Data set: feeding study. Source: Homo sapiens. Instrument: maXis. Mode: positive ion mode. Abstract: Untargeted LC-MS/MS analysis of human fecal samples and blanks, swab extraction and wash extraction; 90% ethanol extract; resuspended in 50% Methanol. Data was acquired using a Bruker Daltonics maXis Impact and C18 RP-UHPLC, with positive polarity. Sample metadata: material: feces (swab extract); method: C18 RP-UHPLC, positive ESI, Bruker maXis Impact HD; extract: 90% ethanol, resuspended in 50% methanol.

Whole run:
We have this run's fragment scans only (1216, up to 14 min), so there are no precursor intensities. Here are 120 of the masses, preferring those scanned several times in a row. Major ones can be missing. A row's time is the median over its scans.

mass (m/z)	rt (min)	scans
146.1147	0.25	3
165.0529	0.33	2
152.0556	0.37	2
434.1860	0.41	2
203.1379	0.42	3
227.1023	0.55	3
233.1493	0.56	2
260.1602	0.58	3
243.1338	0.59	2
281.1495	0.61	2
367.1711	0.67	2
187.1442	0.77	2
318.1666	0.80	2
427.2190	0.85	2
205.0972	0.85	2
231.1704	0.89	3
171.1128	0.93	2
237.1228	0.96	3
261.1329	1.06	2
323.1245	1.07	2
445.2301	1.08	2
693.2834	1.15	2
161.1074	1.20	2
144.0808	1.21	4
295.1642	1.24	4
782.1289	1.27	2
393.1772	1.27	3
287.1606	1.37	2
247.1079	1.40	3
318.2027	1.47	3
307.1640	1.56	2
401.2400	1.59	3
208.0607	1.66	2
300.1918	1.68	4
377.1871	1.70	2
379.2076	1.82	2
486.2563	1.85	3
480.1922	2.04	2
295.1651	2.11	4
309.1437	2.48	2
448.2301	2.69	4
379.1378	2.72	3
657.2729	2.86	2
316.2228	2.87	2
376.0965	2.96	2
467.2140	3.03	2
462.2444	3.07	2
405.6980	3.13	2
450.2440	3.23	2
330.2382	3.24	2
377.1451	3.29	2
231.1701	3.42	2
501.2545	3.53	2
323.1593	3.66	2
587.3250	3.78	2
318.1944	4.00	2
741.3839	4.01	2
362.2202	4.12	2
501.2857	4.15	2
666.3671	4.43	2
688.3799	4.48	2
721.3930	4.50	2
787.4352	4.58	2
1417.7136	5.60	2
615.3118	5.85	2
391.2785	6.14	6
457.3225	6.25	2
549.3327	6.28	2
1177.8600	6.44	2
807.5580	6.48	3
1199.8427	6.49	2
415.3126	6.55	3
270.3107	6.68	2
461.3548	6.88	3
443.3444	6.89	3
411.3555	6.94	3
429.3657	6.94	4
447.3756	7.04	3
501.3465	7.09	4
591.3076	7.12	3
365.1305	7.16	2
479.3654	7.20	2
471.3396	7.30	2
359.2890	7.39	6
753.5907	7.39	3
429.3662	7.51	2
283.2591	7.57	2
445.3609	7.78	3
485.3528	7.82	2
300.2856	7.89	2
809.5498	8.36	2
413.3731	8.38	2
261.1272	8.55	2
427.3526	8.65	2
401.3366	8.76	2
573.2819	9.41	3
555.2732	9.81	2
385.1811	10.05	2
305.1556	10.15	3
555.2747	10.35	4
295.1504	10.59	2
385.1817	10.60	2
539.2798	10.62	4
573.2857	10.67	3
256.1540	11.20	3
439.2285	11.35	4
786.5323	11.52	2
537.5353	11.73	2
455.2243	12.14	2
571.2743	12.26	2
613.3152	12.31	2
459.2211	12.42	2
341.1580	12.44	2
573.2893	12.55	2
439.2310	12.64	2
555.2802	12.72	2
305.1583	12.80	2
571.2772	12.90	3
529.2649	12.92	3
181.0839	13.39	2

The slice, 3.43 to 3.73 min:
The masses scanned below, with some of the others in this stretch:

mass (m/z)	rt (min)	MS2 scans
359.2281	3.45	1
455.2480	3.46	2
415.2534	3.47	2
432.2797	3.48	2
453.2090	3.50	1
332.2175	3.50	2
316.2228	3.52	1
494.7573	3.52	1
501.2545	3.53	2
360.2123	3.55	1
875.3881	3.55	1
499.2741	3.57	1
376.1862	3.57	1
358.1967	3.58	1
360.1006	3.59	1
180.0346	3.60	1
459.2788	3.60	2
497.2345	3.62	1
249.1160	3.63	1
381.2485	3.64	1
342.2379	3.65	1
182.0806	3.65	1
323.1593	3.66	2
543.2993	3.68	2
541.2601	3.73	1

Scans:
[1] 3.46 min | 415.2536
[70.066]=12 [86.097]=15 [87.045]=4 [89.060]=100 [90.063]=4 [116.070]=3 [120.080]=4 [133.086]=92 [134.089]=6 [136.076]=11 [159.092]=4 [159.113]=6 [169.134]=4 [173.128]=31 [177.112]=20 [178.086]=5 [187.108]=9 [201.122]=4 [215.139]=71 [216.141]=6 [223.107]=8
Low-mass fragments fit 89.060 C4H9O2+, 86.097 C5H12N+, 70.066 C4H8N+. Possible markers: 89.060 (polyethylene glycol unit).

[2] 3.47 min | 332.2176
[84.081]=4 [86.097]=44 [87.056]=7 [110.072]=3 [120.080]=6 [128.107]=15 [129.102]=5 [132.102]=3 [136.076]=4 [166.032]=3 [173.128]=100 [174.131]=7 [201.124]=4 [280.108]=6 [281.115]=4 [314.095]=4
Likely formula C15H29N3O5 ([M+H]+, ion C15H30N3O5+). (p = 0.94). Likely class: Carboxylic acids and derivatives.
Ranked candidates for C15H29N3O5 [M+H]+:
Ser-Ile-Ile, CCC(C)C(NC(=O)C(NC(=O)C(N)CO)C(C)CC)C(=O)O 16%
Ser-Ile-Leu, CCC(C)C(NC(=O)C(N)CO)C(=O)NC(CC(C)C)C(=O)O 10%
Ser-Leu-Leu, CC(C)CC(NC(=O)C(CC(C)C)NC(=O)C(N)CO)C(=O)O 4%
Ser-Leu-Ile, CCC(C)C(NC(=O)C(CC(C)C)NC(=O)C(N)CO)C(=O)O 4%
none of these 66%
Peaks:
84.081 = C5H10N+
86.097 = C5H12N+
87.056 = C3H7N2O+
120.080 = C8H10N+
128.107 = C7H14NO+
129.102 = C6H13N2O+
173.128 = C8H17N2O2+
201.124 = C9H17N2O3+

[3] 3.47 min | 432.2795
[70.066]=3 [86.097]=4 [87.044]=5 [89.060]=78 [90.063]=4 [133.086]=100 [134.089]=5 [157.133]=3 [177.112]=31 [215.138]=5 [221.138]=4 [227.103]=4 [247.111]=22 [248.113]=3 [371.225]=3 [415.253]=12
[M+NH4]+ of C18H38O10, probably Nonaethylene glycol, OCCOCCOCCOCCOCCOCCOCCOCCOCCO. (p = 0.85). Likely class: Organooxygen compounds.
Ranked candidates for C18H38O10 [M+NH4]+:
Nonaethylene glycol, OCCOCCOCCOCCOCCOCCOCCOCCOCCO 85%
none of these 15%
Peaks:
87.044 = C4H7O2+
89.060 = C4H9O2+ (piece *CCOCCO)
133.086 = C6H13O3+ (piece *CCOCCOCCO)
177.112 = C8H17O4+ (piece *CCOCCOCCOCCO)
221.138 = C10H21O5+ (piece *CCOCCOCCOCCOCCO)
415.253 = C18H39O10+

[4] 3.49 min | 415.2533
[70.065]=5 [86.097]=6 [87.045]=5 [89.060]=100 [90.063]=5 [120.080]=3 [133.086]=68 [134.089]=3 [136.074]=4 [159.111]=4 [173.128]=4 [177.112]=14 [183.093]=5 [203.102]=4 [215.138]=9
Elutes with scan 3, and together they fit one molecule, C18H38O10, as [M+NH4]+ there and [M+H]+ here. [M+H]+ of C18H38O10, probably Nonaethylene glycol, OCCOCCOCCOCCOCCOCCOCCOCCOCCO. This scan alone may not settle the call. (p = 0.76).
Ranked candidates for C18H38O10 [M+H]+:
Nonaethylene glycol, OCCOCCOCCOCCOCCOCCOCCOCCOCCO 76%
none of these 24%
Peaks:
87.045 = C4H7O2+
89.060 = C4H9O2+ (piece *CCOCCO)
133.086 = C6H13O3+ (piece *CCOCCOCCO)
177.112 = C8H17O4+ (piece *CCOCCOCCOCCO)

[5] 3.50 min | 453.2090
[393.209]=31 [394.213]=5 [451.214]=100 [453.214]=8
Comes out with scan 3, and the two masses fit one molecule, C18H38O10, as [M+NH4]+ there and [M+K]+ here. That would make the ion C18H38KO10+.

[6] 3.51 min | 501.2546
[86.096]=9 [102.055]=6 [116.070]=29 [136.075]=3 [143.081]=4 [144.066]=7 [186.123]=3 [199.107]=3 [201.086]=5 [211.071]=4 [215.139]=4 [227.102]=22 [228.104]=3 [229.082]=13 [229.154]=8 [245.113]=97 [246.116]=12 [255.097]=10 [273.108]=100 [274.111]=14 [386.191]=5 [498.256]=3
Likely formula C22H36N4O9 ([M+H]+, ion C22H37N4O9+). (p = 0.90).
Ranked candidates for C22H36N4O9 [M+H]+:
CCC(C)C(NC(=O)C(CCC(=O)O)NC(=O)C(NC(C)=O)C(C)O)C(=O)N1CCCC1C(=O)O (in silico) 12%
none of these 88%
Peaks:
86.096 = C5H12N+
102.055 = C4H8NO2+
116.070 = C5H10NO2+
144.066 = C6H10NO3+
201.086 = C8H13N2O4+
211.071 = C9H11N2O4+
215.139 = C10H19N2O3+
227.102 = C10H15N2O4+
229.082 = C9H13N2O5+
229.154 = C11H21N2O3+
245.113 = C10H17N2O5+
255.097 = C11H15N2O5+
273.108 = C11H17N2O6+
386.191 = C17H28N3O7+

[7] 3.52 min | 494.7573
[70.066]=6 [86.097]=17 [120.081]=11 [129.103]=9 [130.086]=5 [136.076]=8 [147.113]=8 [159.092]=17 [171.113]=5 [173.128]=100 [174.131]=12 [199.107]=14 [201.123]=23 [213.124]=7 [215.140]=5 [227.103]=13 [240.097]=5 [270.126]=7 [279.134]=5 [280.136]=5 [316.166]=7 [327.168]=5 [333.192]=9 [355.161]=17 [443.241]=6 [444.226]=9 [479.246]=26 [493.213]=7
Low-mass fragments fit 129.103 C6H13N2O+, 120.081 C8H10N+, 86.097 C5H12N+, 70.066 C4H8N+. Possible markers: 86.097 (leucine or isoleucine immonium).

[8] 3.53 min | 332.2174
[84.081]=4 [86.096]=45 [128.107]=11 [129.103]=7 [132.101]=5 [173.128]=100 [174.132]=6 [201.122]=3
Likely formula C15H29N3O5 ([M+H]+, ion C15H30N3O5+). (p = 0.97). Likely class: Carboxylic acids and derivatives.
Ranked candidates for C15H29N3O5 [M+H]+:
Ser-Ile-Ile, CCC(C)C(NC(=O)C(NC(=O)C(N)CO)C(C)CC)C(=O)O 16%
Ser-Ile-Leu, CCC(C)C(NC(=O)C(N)CO)C(=O)NC(CC(C)C)C(=O)O 10%
Ser-Leu-Leu, CC(C)CC(NC(=O)C(CC(C)C)NC(=O)C(N)CO)C(=O)O 4%
Ser-Leu-Ile, CCC(C)C(NC(=O)C(CC(C)C)NC(=O)C(N)CO)C(=O)O 4%
none of these 66%
Peaks:
86.096 = C5H12N+
128.107 = C7H14NO+
129.103 = C6H13N2O+
132.101 = C6H14NO2+
173.128 = C8H17N2O2+

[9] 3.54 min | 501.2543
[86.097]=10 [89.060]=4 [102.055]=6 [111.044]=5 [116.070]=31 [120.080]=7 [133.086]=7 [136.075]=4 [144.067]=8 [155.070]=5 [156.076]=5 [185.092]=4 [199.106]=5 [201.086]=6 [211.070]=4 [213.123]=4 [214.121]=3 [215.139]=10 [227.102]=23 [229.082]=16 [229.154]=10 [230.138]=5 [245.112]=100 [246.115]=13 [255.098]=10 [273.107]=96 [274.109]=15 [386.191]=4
Likely formula C22H36N4O9 ([M+H]+, ion C22H37N4O9+). (p = 0.89).
Ranked candidates for C22H36N4O9 [M+H]+:
CCC(C)C(NC(=O)C(CCC(=O)O)NC(=O)C(NC(C)=O)C(C)O)C(=O)N1CCCC1C(=O)O (in silico) 12%
none of these 88%
Peaks:
86.097 = C5H12N+
102.055 = C4H8NO2+
111.044 = C6H7O2+
116.070 = C5H10NO2+
120.080 = C8H10N+
133.086 = C6H13O3+
136.075 = C8H10NO+
144.067 = C6H10NO3+
155.070 = C8H11O3+
156.076 = C6H10N3O2+
185.092 = C8H13N2O3+
199.106 = C9H15N2O3+
201.086 = C8H13N2O4+
211.070 = C9H11N2O4+
215.139 = C10H19N2O3+
227.102 = C10H15N2O4+
229.082 = C9H13N2O5+
229.154 = C11H21N2O3+
230.138 = C11H20NO4+
245.112 = C10H17N2O5+
255.098 = C11H15N2O5+
273.107 = C11H17N2O6+

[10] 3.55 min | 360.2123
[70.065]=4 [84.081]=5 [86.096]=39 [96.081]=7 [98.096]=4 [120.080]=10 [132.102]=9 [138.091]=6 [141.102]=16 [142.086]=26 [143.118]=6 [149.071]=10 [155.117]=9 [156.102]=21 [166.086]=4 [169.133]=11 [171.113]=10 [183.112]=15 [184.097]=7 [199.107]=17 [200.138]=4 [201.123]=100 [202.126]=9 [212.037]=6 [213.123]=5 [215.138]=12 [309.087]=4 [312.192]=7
Likely formula C16H29N3O6 ([M+H]+, ion C16H30N3O6+). (p = 0.92). Likely class: Polypeptides.
Ranked candidates for C16H29N3O6 [M+H]+:
Asp-Ile-Ile, CCC(C)C(NC(=O)C(NC(=O)C(N)CC(=O)O)C(C)CC)C(=O)O 11%
Asp-Leu-Ile, CCC(C)C(NC(=O)C(CC(C)C)NC(=O)C(N)CC(=O)O)C(=O)O 8%
Asp-Leu-Leu, CC(C)CC(NC(=O)C(CC(C)C)NC(=O)C(N)CC(=O)O)C(=O)O 7%
Asp-Ile-Leu, CCC(C)C(NC(=O)C(N)CC(=O)O)C(=O)NC(CC(C)C)C(=O)O 7%
none of these 67%
Peaks:
84.081 = C5H10N+
86.096 = C5H12N+
96.081 = C6H10N+
120.080 = C8H10N+
132.102 = C6H14NO2+
138.091 = C8H12NO+
141.102 = C7H13N2O+
142.086 = C7H12NO2+
143.118 = C7H15N2O+
149.071 = C8H9N2O+
155.117 = C8H15N2O+
156.102 = C8H14NO2+
166.086 = C9H12NO2+
169.133 = C9H17N2O+
171.113 = C8H15N2O2+
183.112 = C9H15N2O2+
184.097 = C9H14NO3+
199.107 = C9H15N2O3+
201.123 = C9H17N2O3+
213.123 = C10H17N2O3+
215.138 = C10H19N2O3+
312.192 = C15H26N3O4+

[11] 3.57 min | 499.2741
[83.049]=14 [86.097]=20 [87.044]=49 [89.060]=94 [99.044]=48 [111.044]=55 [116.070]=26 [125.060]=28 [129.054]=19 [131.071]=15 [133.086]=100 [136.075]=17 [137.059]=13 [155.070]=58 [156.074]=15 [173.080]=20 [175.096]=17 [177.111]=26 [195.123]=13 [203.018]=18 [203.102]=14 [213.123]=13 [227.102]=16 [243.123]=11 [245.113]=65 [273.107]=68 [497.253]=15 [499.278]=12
Low-mass fragments fit 116.070 C5H10NO2+, 89.060 C4H9O2+, 87.044 C4H7O2+, 86.097 C5H12N+. Possible markers: 89.060 (polyethylene glycol unit), 86.097 (leucine or isoleucine immonium).

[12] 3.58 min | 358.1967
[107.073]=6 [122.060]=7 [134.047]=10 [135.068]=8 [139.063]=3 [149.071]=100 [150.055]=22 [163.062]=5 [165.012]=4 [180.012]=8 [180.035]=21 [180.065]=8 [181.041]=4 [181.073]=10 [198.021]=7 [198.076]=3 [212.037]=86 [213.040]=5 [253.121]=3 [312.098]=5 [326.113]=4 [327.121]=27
Likely metal adduct ion. (p = 0.52)

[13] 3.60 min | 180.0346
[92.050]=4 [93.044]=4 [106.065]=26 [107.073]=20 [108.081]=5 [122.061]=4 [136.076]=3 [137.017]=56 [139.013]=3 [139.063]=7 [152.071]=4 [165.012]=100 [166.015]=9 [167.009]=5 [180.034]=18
Low-mass fragments fit 106.065 C7H8N+.

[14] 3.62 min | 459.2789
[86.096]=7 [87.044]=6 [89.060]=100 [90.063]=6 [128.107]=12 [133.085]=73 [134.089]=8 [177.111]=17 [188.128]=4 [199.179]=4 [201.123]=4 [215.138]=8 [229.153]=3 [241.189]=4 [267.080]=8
[M+H]+ of C20H42O11, probably decaethylene glycol, OCCOCCOCCOCCOCCOCCOCCOCCOCCOCCO. (p = 0.79). Likely class: Organooxygen compounds. This scan alone may not settle the call.
Ranked candidates for C20H42O11 [M+H]+:
decaethylene glycol, OCCOCCOCCOCCOCCOCCOCCOCCOCCOCCO 79%
none of these 21%
Peaks:
87.044 = C4H7O2+
89.060 = C4H9O2+ (piece *CCOCCO)
133.085 = C6H13O3+ (piece *CCOCCOCCO)
177.111 = C8H17O4+ (piece *CCOCCOCCOCCO)

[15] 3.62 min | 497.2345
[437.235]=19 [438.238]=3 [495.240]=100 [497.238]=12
Appears at about the same time as scan 14, and the two masses fit one molecule, C20H42O11, as [M+H]+ there and [M+K]+ here. So this ion is probably C20H42KO11+.

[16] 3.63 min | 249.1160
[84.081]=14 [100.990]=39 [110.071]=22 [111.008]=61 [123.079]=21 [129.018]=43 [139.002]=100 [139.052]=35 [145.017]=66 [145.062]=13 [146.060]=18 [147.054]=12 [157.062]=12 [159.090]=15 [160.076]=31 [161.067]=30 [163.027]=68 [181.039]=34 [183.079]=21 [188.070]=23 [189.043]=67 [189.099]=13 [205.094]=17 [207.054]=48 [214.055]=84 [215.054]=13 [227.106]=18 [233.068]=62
Low-mass fragments fit 84.081 C5H10N+.

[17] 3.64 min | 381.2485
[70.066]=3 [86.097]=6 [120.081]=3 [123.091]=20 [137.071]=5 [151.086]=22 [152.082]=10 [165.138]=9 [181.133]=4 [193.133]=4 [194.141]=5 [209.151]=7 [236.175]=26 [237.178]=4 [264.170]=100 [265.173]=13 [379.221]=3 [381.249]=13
Formula candidates: C19H33N4O4+ 0.10. Low-mass fragments fit 123.091 C7H11N2+, 86.097 C5H12N+.

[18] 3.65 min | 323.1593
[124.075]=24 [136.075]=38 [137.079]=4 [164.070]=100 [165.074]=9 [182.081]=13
Best ion formula, uncertain: C16H23N2O5+. (p = 0.51).
Peaks:
124.075 = C7H10NO+
136.075 = C8H10NO+
164.070 = C9H10NO2+
182.081 = C9H12NO3+

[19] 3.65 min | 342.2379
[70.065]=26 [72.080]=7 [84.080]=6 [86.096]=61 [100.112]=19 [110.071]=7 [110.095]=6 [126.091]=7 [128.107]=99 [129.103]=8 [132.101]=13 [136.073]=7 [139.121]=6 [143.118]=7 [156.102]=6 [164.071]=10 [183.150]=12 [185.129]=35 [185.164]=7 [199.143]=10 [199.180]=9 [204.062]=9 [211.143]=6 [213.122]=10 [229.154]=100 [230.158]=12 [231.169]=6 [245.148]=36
[M+H]+ of C17H31N3O4; a weak lead is diprotin A, CCC(C)C(N)C(=O)N1CCCC1C(=O)NC(C(=O)O)C(C)CC or something close to it. (p = 0.66). Likely class: Carboxylic acids and derivatives.
Ranked candidates for C17H31N3O4 [M+H]+:
diprotin A, CCC(C)C(N)C(=O)N1CCCC1C(=O)NC(C(=O)O)C(C)CC 37%
Ile-Pro-Leu, CCC(C)C(N)C(=O)N1CCCC1C(=O)NC(CC(C)C)C(=O)O 9%
Leu-Pro-Ile, CCC(C)C(NC(=O)C1CCCN1C(=O)C(N)CC(C)C)C(=O)O 7%
CCC(C)C(N)C(=O)N1CCCC1C(=O)NC(C(=O)O)C(C)(C)C 7%
none of these 40%
Peaks:
70.065 = C4H8N+
72.080 = C4H10N+
84.080 = C5H10N+
86.096 = C5H12N+
100.112 = C6H14N+
110.071 = C5H8N3+
126.091 = C7H12NO+
128.107 = C7H14NO+
129.103 = C6H13N2O+
132.101 = C6H14NO2+
143.118 = C7H15N2O+
156.102 = C8H14NO2+
164.071 = C9H10NO2+
183.150 = C10H19N2O+
185.129 = C9H17N2O2+
185.164 = C10H21N2O+
199.143 = C10H19N2O2+
199.180 = C11H23N2O+
211.143 = C11H19N2O2+
213.122 = C10H17N2O3+
229.154 = C11H21N2O3+
231.169 = C11H23N2O3+
245.148 = C11H21N2O4+

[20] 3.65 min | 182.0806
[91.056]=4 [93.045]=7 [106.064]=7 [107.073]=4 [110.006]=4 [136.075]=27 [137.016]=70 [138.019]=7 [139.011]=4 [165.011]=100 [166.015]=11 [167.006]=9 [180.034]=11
Best ion formula, uncertain: C9H12NO3+. Much of the strong signal is not assigned to this ion.

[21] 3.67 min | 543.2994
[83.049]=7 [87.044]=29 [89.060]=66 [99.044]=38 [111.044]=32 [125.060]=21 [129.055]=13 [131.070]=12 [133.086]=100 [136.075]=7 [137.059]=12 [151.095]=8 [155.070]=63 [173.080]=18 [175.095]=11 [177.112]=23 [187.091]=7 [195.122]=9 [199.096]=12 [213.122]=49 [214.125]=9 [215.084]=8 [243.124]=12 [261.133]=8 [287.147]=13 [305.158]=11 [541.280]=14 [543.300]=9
Likely formula C24H46O13 ([M+H]+, ion C24H47O13+). (p = 0.87).
Ranked candidates for C24H46O13 [M+H]+:
OCCOCCOCCOCCOCCOC1COC2C(OCCOCCOCCOCCO)COC12 (in silico) 9%
O=C(O)CCCCC(=O)OCCOCCOCCOCCOCCOCCOCCOCCOCCO 4%
none of these 87%
Peaks:
83.049 = C5H7O+
87.044 = C4H7O2+
89.060 = C4H9O2+
99.044 = C5H7O2+
111.044 = C6H7O2+
125.060 = C7H9O2+
129.055 = C6H9O3+
131.070 = C6H11O3+
133.086 = C6H13O3+
137.059 = C8H9O2+
151.095 = C6H15O4+
155.070 = C8H11O3+
173.080 = C8H13O4+
175.095 = C8H15O4+
177.112 = C8H17O4+
195.122 = C8H19O5+
199.096 = C10H15O4+
215.084 = C17H11+
243.124 = C12H19O5+
261.133 = C12H21O6+
287.147 = C14H23O6+
305.158 = C14H25O7+
543.300 = C24H47O13+ (precursor)

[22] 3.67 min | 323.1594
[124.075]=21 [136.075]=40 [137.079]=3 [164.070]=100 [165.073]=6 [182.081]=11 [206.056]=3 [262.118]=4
Best ion formula, uncertain: C16H23N2O5+. (p = 0.51).
Peaks:
124.075 = C7H10NO+
136.075 = C8H10NO+
164.070 = C9H10NO2+
182.081 = C9H12NO3+

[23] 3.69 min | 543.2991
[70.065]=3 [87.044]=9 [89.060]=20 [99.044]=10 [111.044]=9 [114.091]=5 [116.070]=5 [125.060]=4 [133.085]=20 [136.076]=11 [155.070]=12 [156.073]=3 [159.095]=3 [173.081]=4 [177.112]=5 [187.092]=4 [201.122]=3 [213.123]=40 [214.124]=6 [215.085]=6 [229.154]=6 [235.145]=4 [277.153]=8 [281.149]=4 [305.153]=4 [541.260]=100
Ion formula C24H47O13+; adduct and structure open. This scan alone may not settle the call. Much of the strong signal is not assigned to this ion.

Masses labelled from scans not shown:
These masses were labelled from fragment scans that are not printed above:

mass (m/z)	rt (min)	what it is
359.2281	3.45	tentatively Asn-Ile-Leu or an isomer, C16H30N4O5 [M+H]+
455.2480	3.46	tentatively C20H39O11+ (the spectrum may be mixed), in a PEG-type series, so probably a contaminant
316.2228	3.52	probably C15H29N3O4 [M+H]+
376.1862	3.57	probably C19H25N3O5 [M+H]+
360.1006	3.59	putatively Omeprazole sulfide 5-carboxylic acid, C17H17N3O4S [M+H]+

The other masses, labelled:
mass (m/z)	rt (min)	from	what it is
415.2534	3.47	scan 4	likely Nonaethylene glycol, C18H38O10 [M+H]+, usually a lab contaminant
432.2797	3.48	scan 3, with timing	probably [M+NH4]+ of the molecule that gives 415.2534 (likely Nonaethylene glycol), usually a lab contaminant
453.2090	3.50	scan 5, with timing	probably [M+K]+ of the molecule that gives 415.2534 (likely Nonaethylene glycol), usually a lab contaminant
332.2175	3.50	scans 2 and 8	probably C15H29N3O5 [M+H]+
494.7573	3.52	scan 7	unassigned
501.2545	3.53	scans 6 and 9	probably C22H36N4O9 [M+H]+
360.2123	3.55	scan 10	probably C16H29N3O6 [M+H]+
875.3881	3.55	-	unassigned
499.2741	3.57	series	probably an ethoxylated polymer, in a series with steps of C2H4O
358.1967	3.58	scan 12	probably a metal adduct ion
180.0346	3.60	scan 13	unassigned
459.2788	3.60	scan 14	likely decaethylene glycol, C20H42O11 [M+H]+, usually a lab contaminant
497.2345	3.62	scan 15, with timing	probably [M+K]+ of the molecule that gives 459.2788 (likely decaethylene glycol), usually a lab contaminant
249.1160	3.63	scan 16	unassigned
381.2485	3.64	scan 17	unassigned
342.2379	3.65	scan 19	tentatively diprotin A or an isomer, C17H31N3O4 [M+H]+
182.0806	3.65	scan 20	tentatively C9H12NO3+ (the spectrum may be mixed)
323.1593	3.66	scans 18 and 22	tentatively C16H23N2O5+
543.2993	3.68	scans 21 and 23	probably C24H46O13 [M+H]+, in a PEG-type series, so probably a contaminant
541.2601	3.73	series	probably an ethoxylated polymer, in a series with steps of C2H4O

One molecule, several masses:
- At 3.47 min, 3 masses probably come from one molecule, likely Nonaethylene glycol (C18H38O10), usually a lab contaminant: 415.2534 [M+H]+, 432.2797 [M+NH4]+ and 453.2090 [M+K]+.
- At 3.60 min, 2 masses probably come from one molecule, likely decaethylene glycol (C20H42O11), usually a lab contaminant: 459.2788 [M+H]+ and 497.2345 [M+K]+.